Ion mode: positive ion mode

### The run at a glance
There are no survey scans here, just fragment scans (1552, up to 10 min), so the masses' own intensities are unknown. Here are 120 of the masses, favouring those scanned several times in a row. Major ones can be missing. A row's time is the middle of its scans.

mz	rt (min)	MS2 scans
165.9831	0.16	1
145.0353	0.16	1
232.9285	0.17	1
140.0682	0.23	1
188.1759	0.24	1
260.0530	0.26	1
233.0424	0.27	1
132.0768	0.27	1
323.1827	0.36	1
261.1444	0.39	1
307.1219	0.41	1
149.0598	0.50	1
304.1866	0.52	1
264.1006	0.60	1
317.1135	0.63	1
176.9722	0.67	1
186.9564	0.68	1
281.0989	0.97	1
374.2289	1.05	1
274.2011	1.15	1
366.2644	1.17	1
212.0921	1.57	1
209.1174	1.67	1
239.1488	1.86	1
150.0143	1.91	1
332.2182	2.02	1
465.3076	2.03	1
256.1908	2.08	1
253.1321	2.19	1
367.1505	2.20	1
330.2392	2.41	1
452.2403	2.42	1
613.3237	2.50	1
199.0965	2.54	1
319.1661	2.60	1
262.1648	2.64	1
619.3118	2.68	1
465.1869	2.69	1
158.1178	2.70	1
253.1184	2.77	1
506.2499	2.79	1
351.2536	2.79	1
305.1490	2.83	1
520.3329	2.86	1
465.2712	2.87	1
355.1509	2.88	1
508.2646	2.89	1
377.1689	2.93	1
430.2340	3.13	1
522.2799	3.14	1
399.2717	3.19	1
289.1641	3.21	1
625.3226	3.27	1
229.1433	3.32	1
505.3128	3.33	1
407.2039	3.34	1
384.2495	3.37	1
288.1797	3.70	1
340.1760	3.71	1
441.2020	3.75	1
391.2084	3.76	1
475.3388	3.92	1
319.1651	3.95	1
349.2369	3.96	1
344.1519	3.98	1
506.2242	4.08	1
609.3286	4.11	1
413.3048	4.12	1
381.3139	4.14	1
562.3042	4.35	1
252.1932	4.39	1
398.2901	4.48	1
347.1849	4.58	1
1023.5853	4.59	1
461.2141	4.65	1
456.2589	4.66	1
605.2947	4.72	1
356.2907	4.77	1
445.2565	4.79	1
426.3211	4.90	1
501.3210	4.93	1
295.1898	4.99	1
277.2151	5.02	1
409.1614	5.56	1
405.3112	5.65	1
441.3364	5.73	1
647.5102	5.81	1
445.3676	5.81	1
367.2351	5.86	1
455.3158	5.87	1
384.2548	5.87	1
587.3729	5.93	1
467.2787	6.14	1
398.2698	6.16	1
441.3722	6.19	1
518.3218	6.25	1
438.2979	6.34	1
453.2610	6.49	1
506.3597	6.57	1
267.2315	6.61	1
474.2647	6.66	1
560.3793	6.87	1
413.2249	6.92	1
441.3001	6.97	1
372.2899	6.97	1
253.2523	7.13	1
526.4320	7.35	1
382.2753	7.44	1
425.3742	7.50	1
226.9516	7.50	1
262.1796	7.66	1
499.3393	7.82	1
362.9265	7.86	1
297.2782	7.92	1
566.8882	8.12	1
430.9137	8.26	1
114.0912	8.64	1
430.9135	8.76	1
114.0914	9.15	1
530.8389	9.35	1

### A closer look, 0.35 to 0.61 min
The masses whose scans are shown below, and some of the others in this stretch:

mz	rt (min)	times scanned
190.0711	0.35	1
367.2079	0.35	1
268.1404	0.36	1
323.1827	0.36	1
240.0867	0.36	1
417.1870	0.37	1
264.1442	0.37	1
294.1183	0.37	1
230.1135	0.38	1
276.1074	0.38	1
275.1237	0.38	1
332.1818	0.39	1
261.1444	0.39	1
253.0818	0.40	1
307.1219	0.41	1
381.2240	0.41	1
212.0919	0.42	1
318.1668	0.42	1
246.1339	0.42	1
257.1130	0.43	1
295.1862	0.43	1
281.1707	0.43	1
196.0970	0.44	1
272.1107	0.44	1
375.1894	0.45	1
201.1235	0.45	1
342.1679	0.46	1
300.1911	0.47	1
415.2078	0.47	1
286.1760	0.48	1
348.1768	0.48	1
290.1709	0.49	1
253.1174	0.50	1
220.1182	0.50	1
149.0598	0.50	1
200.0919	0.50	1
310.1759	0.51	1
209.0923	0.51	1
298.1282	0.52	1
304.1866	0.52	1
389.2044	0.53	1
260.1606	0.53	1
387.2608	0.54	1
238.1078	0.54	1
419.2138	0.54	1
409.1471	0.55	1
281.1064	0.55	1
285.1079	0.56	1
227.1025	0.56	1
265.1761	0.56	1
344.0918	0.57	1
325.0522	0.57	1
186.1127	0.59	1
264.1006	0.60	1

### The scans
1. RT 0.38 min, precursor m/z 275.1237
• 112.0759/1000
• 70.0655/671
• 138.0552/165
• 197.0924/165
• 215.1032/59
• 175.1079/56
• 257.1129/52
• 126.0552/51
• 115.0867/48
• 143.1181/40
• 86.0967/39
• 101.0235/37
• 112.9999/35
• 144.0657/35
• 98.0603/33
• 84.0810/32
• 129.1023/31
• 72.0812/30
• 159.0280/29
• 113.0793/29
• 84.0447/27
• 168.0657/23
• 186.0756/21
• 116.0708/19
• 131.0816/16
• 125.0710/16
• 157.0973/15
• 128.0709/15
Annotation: C11H19N2O6+; most likely C11H18N2O6 as [M+H]+. No structure assigned. (p = 0.96). Likely class: Carboxylic acids and derivatives.
Possible structures for C11H18N2O6 [M+H]+ (probability):
  CC(=O)NCCCC(NC(=O)CCC(=O)O)C(=O)O (in silico) 19%
  CC(=O)NC(CCCNC(=O)CCC(=O)O)C(=O)O (in silico) 5%
  none of these 76%

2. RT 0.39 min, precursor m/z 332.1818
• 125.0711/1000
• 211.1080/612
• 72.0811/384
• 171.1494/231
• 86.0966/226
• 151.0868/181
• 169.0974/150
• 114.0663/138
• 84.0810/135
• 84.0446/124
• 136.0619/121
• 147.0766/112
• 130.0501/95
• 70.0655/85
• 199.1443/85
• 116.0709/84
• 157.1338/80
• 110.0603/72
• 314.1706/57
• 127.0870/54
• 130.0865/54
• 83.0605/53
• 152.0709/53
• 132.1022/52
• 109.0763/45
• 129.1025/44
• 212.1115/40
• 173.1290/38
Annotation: C14H26N3O6+; most likely C14H25N3O6 as [M+H]+. No structure assigned. (p = 0.71)

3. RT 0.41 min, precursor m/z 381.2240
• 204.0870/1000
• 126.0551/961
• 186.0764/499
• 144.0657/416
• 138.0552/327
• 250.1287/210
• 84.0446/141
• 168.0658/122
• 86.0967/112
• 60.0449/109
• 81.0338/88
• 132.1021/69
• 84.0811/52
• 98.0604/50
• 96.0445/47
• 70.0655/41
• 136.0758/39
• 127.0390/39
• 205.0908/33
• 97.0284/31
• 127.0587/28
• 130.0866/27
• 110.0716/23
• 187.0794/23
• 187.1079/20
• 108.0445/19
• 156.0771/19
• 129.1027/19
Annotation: Assigned product ions: 204.0870 C8H14NO5+, 126.0551 C6H8NO2+. Best ion formula, uncertain: C16H33N2O8+. (p = 0.67) Likely class: Organooxygen compounds.

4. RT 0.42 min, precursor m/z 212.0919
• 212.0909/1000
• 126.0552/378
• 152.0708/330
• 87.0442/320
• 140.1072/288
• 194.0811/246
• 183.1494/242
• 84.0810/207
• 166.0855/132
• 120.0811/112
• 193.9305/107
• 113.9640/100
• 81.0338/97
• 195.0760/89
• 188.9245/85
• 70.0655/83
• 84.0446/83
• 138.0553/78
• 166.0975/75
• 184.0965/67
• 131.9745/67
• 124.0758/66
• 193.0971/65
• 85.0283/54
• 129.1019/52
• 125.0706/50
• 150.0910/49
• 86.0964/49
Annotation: Composition C10H14NO4+; not identified further. (p = 0.99)

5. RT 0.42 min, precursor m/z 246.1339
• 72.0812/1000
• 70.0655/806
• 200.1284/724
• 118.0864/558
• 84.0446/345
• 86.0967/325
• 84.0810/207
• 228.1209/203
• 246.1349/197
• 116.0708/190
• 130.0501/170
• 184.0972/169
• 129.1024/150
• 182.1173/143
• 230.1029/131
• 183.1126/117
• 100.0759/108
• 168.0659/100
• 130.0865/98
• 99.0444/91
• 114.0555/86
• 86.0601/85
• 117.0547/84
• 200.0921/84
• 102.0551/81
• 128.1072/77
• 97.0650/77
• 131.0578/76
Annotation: Assigned ions: 200.1284 C10H18NO3+, 118.0864 C5H12NO2+, 72.0812 C4H10N+, 70.0655 C4H8N+. Composition C11H20NO5+; not identified further. (p = 1.00) Likely class: Carboxylic acids and derivatives.

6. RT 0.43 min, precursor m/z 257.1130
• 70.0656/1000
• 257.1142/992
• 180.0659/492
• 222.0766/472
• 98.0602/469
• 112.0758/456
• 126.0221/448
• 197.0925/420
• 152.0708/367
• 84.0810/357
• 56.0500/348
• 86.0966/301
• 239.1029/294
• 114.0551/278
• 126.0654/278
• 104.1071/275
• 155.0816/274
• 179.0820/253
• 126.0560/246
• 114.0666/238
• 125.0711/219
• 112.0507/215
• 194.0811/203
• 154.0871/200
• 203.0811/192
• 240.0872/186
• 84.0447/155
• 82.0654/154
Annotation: Fragment formulas: 180.0659 C9H10NO3+, 70.0656 C4H8N+. Composition C11H17N2O5+; not identified further. (p = 0.98)

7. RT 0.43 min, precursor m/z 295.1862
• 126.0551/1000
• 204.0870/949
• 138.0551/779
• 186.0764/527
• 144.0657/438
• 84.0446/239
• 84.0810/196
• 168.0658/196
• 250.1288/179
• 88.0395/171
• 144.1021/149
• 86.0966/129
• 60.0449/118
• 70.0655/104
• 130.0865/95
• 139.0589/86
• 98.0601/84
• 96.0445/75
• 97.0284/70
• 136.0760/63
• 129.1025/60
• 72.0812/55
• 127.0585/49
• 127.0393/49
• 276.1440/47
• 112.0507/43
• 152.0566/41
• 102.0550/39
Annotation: Assigned product ions: 138.0551 C7H8NO2+, 126.0551 C6H8NO2+. C12H27N2O6+; most likely C12H23NO6 as [M+NH4]+. No structure assigned. (p = 0.95). Likely class: Organooxygen compounds.
Possible structures for C12H23NO6 [M+NH4]+ (probability):
  CCCCOC1OC(CO)C(O)C(O)C1NC(C)=O 14%
  CCC(C)OC1OC(CO)C(O)C(O)C1NC(C)=O 7%
  CC(=O)NC1C(OCC(C)C)OC(CO)C(O)C1O 4%
  tert-Butyl 2-acetamido-2-deoxy-b-glucopyranoside, CC(=O)NC1C(OC(C)(C)C)OC(CO)C(O)C1O 4%
  none of these 71%

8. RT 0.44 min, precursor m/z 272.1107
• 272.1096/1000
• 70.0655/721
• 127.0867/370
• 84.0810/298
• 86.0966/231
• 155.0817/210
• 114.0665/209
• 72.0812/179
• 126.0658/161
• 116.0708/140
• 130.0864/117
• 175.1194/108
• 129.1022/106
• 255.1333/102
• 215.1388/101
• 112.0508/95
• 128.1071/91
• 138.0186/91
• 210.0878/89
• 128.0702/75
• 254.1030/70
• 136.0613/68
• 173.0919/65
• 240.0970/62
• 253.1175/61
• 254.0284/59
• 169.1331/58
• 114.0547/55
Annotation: Best ion formula, uncertain: C10H19NNaO6+. This ion alone may not settle the call. (p = 0.84)

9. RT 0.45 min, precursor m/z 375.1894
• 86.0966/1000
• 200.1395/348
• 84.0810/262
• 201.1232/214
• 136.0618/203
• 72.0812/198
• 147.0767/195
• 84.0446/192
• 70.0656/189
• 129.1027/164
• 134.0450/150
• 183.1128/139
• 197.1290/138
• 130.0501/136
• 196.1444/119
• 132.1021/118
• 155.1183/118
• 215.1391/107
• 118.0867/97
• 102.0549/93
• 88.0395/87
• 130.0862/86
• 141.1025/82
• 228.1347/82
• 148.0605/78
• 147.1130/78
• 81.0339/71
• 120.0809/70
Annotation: Tentatively Leu-Asn-Glu, CC(C)CC(N)C(=O)NC(CC(N)=O)C(=O)NC(CCC(=O)O)C(=O)O or a related isomer (C15H26N4O7, [M+H]+). (p = 0.51) Likely class: Polypeptides.

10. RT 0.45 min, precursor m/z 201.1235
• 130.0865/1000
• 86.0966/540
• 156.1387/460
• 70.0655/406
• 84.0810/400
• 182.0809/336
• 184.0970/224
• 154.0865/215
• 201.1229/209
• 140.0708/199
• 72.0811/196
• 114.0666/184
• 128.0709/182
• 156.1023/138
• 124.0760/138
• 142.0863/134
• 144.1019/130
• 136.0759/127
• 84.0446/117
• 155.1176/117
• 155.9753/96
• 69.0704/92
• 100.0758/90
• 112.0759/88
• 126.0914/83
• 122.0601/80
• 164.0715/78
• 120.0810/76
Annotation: Neutral losses: NH3 to 184.0970, CH3NO to 156.1023, CH2O2 to 155.1176, C5H7NO3 to 72.0811. C9H17N2O3+; most likely C9H16N2O3 as [M+H]+. No structure assigned. (p = 0.70)

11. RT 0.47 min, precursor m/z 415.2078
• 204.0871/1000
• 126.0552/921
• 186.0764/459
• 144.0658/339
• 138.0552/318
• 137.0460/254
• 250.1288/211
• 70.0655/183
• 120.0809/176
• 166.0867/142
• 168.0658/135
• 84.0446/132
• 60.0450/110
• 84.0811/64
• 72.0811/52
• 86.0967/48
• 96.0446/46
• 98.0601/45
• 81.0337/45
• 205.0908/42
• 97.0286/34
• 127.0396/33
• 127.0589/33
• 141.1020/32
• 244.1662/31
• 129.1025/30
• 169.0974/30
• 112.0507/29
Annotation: By mass alone: 144.0658 C6H10NO3+, 138.0552 C7H8NO2+, 126.0552 C6H8NO2+, 70.0655 C4H8N+. Tentative formulas, best first: C19H31N2O8+, score 0.51. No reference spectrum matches.

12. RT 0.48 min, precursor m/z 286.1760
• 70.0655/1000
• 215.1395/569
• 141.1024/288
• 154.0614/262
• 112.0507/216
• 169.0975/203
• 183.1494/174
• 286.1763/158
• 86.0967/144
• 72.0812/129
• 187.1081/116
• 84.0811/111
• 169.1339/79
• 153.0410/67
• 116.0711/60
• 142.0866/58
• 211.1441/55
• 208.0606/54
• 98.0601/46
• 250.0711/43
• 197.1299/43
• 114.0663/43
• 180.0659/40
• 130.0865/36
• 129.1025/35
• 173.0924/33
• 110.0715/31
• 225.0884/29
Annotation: Assigned product ions: 215.1395 C10H19N2O3+, 70.0655 C4H8N+. C13H24N3O4+; most likely C13H23N3O4 as [M+H]+. No structure assigned. (p = 0.98)

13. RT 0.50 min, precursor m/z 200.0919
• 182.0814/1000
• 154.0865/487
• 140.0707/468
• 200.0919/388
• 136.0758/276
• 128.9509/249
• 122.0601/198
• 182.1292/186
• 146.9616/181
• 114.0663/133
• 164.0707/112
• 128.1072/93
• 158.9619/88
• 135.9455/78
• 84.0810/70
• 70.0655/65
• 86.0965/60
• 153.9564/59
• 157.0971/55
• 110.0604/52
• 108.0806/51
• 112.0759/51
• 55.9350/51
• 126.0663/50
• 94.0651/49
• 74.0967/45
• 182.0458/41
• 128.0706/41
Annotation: C9H14NO4+; most likely C9H13NO4 as [M+H]+. No structure assigned. (p = 0.73)

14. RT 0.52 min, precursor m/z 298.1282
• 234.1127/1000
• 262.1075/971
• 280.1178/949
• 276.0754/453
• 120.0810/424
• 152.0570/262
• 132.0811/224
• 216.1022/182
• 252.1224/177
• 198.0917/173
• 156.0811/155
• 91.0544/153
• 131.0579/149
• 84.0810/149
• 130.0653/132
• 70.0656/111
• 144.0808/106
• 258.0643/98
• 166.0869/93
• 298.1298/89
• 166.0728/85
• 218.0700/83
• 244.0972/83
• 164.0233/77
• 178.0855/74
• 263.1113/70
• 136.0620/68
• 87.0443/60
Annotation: C14H20NO6+; most likely C14H19NO6 as [M+H]+. No structure assigned. (p = 0.95). Likely class: Carboxylic acids and derivatives.
Possible structures for C14H19NO6 [M+H]+ (probability):
  O=C(O)C(Cc1ccccc1)NCC1(O)OCC(O)C1O 24%
  O=C(O)C(Cc1ccccc1)NCC(=O)C(O)C(O)CO 19%
  none of these 57%

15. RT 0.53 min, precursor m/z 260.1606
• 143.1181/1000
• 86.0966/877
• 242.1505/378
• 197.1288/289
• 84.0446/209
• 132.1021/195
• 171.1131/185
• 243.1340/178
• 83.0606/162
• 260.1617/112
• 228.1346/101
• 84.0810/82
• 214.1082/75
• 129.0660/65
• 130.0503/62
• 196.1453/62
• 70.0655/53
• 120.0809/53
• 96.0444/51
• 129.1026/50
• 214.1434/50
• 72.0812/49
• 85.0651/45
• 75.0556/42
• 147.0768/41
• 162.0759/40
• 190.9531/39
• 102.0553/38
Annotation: Assigned ions: 143.1181 C7H15N2O+, 86.0966 C5H12N+. C11H22N3O4+; most likely C11H21N3O4 as [M+H]+. No structure assigned. (p = 0.96). Likely class: Carboxylic acids and derivatives.
Possible structures for C11H21N3O4 [M+H]+ (probability):
  Gln-Ile, CCC(C)C(NC(=O)C(N)CCC(N)=O)C(=O)O 13%
  Gln-Leu, CC(C)CC(NC(=O)C(N)CCC(N)=O)C(=O)O 4%
  none of these 83%

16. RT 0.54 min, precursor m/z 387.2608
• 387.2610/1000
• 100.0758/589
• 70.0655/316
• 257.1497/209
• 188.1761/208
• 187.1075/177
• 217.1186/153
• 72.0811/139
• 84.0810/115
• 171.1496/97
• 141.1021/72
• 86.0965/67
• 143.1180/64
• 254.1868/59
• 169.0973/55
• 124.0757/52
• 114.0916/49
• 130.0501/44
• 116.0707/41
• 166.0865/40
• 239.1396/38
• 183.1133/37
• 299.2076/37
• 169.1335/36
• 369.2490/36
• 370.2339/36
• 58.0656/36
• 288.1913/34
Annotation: C18H35N4O5+; most likely C18H34N4O5 as [M+H]+. No structure assigned. (p = 0.97) Likely class: Carboxylic acids and derivatives.

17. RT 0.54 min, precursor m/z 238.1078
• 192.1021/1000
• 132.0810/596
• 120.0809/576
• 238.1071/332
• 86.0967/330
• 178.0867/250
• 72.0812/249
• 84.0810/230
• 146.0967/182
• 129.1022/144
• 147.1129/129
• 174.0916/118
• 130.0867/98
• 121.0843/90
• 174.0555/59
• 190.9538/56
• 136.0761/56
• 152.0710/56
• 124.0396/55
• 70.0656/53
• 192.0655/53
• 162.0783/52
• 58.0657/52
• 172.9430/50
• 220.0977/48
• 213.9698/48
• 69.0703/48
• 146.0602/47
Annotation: Assigned product ions: 192.1021 C11H14NO2+, 132.0810 C9H10N+, 120.0809 C8H10N+. C12H16NO4+; most likely C12H15NO4 as [M+H]+. No structure assigned. (p = 0.97). Likely class: Carboxylic acids and derivatives.
Possible structures for C12H15NO4 [M+H]+ (probability):
  2-[(2-methoxyacetyl)amino]-3-phenylpropanoic acid, COCC(=O)NC(Cc1ccccc1)C(=O)O 10%
  2-(2-carboxyethylamino)-3-phenylpropanoic acid, O=C(O)CCNC(Cc1ccccc1)C(=O)O (in silico) 5%
  none of these 85%

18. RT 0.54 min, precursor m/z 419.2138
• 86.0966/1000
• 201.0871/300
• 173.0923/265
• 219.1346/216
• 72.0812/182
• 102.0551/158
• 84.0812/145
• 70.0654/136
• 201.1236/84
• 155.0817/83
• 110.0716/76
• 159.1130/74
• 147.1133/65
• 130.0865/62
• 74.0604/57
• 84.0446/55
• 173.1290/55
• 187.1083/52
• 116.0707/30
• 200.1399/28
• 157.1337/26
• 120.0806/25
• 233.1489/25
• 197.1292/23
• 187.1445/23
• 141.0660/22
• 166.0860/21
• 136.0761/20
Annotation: C17H31N4O8+; most likely C17H30N4O8 as [M+H]+. No structure assigned. (p = 0.94) Likely class: Polypeptides.

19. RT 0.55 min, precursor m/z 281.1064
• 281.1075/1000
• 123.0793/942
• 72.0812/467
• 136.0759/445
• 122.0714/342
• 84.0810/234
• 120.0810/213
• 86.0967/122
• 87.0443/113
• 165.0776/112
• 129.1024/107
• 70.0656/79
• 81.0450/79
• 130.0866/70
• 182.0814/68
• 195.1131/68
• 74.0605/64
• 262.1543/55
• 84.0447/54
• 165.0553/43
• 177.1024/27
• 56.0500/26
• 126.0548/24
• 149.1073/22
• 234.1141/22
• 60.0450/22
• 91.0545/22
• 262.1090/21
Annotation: By mass alone: 136.0759 C8H10NO+, 122.0714 C6H8N3+, 120.0810 C8H10N+, 84.0810 C5H10N+, 72.0812 C4H10N+. Tentative formulas, best first: C12H17N4O2S+, score 0.57. Top candidate: [M+H]+ of C12H16N4O2S. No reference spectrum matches.

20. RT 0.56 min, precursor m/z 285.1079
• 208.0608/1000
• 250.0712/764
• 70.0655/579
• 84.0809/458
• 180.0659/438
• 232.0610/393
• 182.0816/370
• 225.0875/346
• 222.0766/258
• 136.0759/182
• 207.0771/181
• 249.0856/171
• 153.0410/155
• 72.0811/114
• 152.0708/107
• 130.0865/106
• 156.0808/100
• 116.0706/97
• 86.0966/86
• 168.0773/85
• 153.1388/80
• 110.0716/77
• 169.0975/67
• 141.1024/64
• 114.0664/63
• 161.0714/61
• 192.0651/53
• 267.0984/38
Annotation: Composition C12H17N2O6+; not identified further. (p = 0.99)

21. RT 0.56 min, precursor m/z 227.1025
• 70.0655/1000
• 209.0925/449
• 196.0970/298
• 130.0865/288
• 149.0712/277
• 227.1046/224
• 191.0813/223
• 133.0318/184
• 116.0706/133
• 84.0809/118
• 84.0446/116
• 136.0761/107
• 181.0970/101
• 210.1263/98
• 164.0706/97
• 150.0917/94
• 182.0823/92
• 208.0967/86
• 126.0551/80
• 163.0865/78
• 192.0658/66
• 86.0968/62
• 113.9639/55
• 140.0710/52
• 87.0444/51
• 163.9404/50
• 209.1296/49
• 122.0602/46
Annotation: Fragments: 209.0925 C10H13N2O3+, 130.0865 C6H12NO2+, 70.0655 C4H8N+. Composition C10H15N2O4+; not identified further. (p = 1.00)

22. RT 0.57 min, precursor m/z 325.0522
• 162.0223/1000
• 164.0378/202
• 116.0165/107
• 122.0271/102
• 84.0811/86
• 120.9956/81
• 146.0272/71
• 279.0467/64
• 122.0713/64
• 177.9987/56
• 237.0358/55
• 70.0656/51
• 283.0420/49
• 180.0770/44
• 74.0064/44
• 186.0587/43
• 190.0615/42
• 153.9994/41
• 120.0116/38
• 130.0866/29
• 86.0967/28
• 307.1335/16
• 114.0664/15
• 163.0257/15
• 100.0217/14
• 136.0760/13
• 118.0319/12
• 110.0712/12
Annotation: [M+H]+, C10H16N2O6S2, C(C)(=O)NC(CSSCC(NC(C)=O)C(=O)O)C(=O)O, N,N'-Diacetyl-L-cystine [level 2]. Compound class: Organic acids and derivatives / Carboxylic acids and derivatives.

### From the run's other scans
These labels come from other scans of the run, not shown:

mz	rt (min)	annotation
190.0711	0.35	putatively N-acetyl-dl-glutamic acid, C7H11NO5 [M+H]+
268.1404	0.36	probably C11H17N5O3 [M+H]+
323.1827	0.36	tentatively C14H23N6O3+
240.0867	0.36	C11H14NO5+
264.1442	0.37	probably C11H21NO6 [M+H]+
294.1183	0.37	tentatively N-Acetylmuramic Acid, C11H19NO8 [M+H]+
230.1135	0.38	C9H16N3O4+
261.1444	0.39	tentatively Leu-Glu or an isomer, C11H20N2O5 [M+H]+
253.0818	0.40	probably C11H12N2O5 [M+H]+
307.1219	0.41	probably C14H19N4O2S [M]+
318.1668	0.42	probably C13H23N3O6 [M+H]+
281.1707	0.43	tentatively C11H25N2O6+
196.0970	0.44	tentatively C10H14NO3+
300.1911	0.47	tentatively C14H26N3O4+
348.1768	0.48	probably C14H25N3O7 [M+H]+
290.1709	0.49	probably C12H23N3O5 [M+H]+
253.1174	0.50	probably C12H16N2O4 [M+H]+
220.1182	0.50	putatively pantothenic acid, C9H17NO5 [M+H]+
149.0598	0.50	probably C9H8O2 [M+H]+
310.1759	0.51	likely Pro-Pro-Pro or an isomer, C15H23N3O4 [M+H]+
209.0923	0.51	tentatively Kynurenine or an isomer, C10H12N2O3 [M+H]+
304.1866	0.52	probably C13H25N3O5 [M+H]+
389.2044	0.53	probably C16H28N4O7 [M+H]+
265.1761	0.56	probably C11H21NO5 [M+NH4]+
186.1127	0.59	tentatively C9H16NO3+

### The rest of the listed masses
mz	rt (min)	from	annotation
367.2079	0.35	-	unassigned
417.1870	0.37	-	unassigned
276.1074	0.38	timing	probably [M+H-H2O]+ of the molecule that gives 294.1183 (tentatively N-Acetylmuramic Acid)
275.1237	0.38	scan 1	probably C11H18N2O6 [M+H]+
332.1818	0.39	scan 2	probably C14H25N3O6 [M+H]+
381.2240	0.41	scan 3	tentatively C16H33N2O8+
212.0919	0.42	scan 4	C10H14NO4+
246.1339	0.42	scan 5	C11H20NO5+
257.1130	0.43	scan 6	C11H17N2O5+
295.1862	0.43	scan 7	probably C12H23NO6 [M+NH4]+
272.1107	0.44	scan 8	tentatively C10H19NNaO6+
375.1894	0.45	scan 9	tentatively Leu-Asn-Glu or an isomer, C15H26N4O7 [M+H]+
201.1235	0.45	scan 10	probably C9H16N2O3 [M+H]+
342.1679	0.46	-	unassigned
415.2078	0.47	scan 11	unassigned
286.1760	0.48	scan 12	probably C13H23N3O4 [M+H]+
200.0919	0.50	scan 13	probably C9H13NO4 [M+H]+
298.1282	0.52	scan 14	probably C14H19NO6 [M+H]+
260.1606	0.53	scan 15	probably C11H21N3O4 [M+H]+
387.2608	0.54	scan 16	probably C18H34N4O5 [M+H]+
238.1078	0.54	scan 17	probably C12H15NO4 [M+H]+
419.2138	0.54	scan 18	probably C17H30N4O8 [M+H]+
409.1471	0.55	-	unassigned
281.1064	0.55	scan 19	unassigned
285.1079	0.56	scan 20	C12H17N2O6+
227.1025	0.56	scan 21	C10H15N2O4+
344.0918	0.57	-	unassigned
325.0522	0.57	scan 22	putatively N,N'-Diacetyl-L-cystine, C10H16N2O6S2 [M+H]+
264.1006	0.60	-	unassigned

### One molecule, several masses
- At 0.37 min, 2 masses probably come from one molecule, tentatively N-Acetylmuramic Acid (C11H19NO8): 294.1183 [M+H]+ and 276.1074 [M+H-H2O]+.